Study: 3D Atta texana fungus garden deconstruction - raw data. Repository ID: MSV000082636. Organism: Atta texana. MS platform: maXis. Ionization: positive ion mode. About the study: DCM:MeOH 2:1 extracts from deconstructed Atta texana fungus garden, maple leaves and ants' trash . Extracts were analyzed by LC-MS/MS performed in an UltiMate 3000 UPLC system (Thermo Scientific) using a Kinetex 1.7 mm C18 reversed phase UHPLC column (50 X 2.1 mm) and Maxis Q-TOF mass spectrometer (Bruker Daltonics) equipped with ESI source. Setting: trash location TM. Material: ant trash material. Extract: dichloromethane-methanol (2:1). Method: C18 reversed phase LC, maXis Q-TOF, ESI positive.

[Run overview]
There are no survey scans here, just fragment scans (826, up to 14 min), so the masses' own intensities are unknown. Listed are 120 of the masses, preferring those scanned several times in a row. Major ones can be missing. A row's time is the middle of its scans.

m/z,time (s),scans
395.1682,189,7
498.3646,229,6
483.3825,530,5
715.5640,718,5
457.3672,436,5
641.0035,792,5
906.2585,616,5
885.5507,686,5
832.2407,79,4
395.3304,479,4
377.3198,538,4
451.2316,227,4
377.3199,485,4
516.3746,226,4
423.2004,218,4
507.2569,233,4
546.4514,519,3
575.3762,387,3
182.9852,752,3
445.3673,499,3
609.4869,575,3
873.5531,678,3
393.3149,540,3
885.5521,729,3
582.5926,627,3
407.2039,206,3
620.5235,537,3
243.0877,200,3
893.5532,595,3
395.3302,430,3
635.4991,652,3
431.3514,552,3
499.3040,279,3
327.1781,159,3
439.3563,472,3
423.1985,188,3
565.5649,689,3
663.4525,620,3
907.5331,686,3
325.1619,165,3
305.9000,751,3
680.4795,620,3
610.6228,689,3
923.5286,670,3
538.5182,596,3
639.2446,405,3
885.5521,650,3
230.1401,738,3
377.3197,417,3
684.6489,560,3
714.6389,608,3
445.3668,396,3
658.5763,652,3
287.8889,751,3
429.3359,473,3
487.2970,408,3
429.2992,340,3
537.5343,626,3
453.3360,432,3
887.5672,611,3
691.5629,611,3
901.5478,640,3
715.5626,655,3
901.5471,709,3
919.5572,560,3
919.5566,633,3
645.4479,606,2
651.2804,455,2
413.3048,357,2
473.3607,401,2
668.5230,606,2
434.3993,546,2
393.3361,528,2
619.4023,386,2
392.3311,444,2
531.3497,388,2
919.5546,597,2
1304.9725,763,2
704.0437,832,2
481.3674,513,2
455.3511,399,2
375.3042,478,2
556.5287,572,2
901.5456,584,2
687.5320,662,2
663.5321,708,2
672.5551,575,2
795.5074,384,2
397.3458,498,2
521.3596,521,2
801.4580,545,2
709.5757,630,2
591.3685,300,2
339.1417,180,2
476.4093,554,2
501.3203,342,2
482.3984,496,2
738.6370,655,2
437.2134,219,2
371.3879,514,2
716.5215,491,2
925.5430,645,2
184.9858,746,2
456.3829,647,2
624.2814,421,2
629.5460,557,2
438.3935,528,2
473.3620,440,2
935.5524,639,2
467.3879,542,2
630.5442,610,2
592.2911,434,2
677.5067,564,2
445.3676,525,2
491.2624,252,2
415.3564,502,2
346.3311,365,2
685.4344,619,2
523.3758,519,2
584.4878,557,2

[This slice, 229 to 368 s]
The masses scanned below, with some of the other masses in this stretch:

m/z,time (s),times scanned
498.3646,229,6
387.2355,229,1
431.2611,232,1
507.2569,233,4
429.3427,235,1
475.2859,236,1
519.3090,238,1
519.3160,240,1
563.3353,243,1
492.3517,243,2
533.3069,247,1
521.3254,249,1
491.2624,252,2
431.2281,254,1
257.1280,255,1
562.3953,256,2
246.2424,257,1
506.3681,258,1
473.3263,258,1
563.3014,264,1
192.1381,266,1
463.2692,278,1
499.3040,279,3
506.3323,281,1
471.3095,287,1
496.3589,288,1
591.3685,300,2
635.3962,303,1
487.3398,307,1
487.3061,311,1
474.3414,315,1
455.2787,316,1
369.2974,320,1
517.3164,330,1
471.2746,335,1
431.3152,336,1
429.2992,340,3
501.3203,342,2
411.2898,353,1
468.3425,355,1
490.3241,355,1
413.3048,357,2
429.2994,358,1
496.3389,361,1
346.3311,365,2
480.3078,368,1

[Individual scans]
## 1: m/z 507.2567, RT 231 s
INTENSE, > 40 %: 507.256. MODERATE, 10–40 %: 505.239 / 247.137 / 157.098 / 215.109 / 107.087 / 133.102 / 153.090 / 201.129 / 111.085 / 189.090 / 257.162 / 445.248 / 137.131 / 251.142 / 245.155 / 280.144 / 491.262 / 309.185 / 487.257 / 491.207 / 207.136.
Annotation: Ion formula probably C27H39O9+. This scan alone may not settle the call.

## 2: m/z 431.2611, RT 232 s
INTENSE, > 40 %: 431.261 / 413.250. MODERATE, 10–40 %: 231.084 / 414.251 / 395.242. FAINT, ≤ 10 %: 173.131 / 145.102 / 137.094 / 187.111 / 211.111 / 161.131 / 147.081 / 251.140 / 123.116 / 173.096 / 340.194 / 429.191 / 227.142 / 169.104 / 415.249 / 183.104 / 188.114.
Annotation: Neutral losses: H2O to 413.250. Ion C20H40NaO8+, likely [M+Na]+ of C20H40O8; structure open. This scan alone may not settle the call.

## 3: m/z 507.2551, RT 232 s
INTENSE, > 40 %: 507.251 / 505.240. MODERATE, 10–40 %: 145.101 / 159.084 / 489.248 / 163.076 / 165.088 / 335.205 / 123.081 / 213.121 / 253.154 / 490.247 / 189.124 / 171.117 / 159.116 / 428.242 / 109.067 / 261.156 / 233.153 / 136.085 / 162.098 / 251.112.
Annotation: Small ions: 171.117 C13H15+, 159.116 C12H15+, 145.101 C11H13+, 123.081 C8H11O+. No formula scored well. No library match.

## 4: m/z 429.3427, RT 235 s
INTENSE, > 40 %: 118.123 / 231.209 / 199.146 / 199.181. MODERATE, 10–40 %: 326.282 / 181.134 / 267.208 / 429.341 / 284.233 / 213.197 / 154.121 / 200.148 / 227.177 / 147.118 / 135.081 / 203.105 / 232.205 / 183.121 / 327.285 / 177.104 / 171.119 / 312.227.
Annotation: Small ions: 135.081 C9H11O+, 118.123 C6H16NO+. No formula scored well. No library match.

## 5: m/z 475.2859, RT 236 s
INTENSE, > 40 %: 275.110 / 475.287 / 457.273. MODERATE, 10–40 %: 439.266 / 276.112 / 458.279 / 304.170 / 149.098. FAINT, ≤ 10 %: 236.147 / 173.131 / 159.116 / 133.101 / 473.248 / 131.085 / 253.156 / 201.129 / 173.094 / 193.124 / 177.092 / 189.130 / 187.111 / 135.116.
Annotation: Neutral losses: 2 H2O to 439.266. Small ions: 159.116 C12H15+, 135.116 C10H15+, 133.101 C10H13+, 131.085 C10H11+. No formula scored well. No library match.

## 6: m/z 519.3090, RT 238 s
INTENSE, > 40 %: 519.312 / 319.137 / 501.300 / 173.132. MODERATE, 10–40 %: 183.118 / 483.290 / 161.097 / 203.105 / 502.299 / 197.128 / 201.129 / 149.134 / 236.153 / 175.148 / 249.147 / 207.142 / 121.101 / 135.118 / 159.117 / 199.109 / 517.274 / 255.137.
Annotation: Neutral losses: H2O to 501.300. Ion formula probably C33H43O5+.

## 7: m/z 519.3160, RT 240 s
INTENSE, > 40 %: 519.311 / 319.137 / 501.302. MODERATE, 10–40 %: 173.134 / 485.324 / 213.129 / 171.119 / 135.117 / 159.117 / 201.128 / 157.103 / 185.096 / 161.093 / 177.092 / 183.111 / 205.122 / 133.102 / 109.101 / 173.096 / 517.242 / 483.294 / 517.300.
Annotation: Neutral losses: 2 H2O to 483.294. Small ions: 159.117 C12H15+, 135.117 C10H15+, 133.102 C10H13+, 109.101 C8H13+. No formula scored well. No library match.

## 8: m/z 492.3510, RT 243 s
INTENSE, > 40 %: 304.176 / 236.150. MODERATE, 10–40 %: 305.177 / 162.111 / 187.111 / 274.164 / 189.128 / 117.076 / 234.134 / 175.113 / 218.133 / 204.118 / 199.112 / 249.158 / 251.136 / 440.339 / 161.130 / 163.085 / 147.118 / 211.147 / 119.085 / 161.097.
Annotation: Ion formula probably C25H50NO8+. This scan alone may not settle the call.

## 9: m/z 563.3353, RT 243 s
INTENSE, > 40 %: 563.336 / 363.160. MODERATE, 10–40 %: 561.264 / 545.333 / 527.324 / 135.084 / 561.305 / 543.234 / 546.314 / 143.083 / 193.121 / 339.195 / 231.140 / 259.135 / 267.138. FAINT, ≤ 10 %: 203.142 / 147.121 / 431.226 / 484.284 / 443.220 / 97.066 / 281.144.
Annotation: No formula scored well. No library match.

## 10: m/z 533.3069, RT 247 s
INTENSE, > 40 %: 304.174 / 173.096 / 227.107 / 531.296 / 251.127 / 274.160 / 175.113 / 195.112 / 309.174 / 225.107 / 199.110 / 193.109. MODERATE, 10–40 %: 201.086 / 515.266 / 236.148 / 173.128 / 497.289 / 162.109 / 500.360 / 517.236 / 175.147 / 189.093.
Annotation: Ion formula probably C28H46NaO8+. This scan alone may not settle the call.

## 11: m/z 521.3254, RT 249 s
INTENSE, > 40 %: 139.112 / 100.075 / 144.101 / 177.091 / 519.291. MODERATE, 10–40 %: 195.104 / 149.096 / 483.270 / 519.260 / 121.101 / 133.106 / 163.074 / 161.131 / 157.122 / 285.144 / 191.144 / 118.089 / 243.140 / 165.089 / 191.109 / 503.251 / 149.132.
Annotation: Small ions: 149.132 C11H17+, 139.112 C9H15O+, 121.101 C9H13+. No formula scored well. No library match.

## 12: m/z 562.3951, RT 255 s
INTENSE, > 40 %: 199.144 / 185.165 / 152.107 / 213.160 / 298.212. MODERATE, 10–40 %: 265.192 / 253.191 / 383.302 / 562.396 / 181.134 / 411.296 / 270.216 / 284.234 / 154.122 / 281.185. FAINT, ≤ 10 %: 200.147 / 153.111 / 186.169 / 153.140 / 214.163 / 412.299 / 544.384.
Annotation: Ion C30H52N5O5+, likely [M+H]+ of C30H51N5O5; structure open. Likely class: Carboxylic acids and derivatives.

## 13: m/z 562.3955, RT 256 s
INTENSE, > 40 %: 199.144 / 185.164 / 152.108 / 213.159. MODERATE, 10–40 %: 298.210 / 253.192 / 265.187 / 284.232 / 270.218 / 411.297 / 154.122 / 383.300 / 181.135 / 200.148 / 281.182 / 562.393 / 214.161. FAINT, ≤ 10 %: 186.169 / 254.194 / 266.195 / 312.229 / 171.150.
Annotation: Peaks explained: 199.144 C10H19N2O2+, 185.164 C10H21N2O+. Ion C30H52N5O5+, likely [M+H]+ of C30H51N5O5; structure open. Likely class: Carboxylic acids and derivatives.

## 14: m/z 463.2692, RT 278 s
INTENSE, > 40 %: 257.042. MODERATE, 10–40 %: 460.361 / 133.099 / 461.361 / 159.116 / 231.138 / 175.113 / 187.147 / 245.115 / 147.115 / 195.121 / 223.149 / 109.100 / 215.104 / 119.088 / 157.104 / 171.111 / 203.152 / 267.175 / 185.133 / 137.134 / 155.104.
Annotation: Ion formula probably C26H39O7+. Some main peaks are unassigned, so the spectrum may be mixed.

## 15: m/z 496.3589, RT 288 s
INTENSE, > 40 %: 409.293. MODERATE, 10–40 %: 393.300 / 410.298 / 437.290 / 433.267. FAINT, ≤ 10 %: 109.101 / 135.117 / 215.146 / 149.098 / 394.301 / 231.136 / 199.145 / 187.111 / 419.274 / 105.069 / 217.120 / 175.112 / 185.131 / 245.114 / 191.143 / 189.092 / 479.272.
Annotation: Small ions: 135.117 C10H15+, 109.101 C8H13+. No formula scored well. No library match.

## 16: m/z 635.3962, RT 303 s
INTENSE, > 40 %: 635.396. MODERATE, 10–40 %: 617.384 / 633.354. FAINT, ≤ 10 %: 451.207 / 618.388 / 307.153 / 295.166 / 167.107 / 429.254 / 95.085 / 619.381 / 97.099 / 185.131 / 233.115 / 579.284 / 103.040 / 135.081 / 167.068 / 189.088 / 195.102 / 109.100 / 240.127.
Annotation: Small ions: 95.085 C7H11+. No formula scored well. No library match.

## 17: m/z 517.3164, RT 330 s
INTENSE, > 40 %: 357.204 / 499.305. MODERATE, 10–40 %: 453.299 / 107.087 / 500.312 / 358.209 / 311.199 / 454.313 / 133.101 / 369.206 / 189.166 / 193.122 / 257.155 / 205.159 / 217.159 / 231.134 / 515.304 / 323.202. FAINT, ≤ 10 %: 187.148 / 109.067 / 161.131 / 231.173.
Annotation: The ion is C30H45O7+.

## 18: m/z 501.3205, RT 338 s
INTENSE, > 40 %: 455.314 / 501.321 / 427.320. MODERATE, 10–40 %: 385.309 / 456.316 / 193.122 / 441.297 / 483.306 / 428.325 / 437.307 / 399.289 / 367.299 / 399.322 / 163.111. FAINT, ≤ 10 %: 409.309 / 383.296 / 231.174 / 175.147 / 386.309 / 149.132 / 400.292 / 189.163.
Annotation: Assigned ions: 455.314 C29H43O4+, 427.320 C28H43O3+, 385.309 C26H41O2+. Ion C30H45O6+, likely [M+H]+ of C30H44O6; structure open.

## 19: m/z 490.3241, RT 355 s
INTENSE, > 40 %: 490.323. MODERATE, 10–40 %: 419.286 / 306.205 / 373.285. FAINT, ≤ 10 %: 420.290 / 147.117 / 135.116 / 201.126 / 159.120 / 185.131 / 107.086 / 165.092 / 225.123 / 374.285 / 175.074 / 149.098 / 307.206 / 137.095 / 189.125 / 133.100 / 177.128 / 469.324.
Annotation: Ion formula probably C25H45N3NaO5+. This ion alone may not settle the call.

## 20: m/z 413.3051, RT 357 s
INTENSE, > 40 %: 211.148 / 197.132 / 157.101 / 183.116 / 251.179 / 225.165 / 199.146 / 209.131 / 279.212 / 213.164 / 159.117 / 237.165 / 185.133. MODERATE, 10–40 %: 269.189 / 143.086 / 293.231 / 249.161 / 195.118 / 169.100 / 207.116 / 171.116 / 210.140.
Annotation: The ion is C27H41O3+. Likely class: Steroids and steroid derivatives.

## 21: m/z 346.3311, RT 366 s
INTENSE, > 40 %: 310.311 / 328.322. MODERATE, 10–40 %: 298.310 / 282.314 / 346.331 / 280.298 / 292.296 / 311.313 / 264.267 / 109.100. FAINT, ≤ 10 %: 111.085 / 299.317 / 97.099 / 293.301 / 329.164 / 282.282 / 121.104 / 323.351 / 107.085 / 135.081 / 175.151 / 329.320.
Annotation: Ion C20H44NO3+, likely [M+H]+ of C20H43NO3; structure open.

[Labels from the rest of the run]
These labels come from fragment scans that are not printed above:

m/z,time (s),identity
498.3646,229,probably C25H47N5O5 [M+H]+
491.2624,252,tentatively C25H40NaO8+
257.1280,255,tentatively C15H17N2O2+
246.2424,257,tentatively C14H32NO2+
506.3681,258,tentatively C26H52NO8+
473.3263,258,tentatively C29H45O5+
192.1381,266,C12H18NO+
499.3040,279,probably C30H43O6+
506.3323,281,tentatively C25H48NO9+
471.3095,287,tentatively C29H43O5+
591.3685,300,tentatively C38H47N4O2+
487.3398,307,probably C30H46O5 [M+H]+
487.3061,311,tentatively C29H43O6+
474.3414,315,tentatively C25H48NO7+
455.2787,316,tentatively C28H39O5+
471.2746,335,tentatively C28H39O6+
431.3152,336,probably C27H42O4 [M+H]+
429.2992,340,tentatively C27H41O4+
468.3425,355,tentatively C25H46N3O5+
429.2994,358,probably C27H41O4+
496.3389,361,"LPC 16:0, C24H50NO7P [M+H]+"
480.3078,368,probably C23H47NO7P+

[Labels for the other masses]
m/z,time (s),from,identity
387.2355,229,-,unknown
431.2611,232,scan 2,probably C20H40O8 [M+Na]+
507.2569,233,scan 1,tentatively C27H39O9+
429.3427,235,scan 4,unknown
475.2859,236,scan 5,unknown
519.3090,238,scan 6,tentatively C33H43O5+
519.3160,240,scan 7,unknown
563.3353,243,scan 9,unknown
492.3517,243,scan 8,tentatively C25H50NO8+
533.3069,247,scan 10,tentatively C28H46NaO8+
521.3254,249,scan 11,unknown
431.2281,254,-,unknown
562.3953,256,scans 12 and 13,probably C30H51N5O5 [M+H]+
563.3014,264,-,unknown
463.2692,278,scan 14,tentatively C26H39O7+ (the spectrum may be mixed)
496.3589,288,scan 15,unknown
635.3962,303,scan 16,unknown
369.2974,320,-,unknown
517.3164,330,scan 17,C30H45O7+
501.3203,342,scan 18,probably C30H44O6 [M+H]+
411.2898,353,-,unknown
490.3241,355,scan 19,tentatively C25H45N3NaO5+
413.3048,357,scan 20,C27H41O3+
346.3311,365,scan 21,probably C20H43NO3 [M+H]+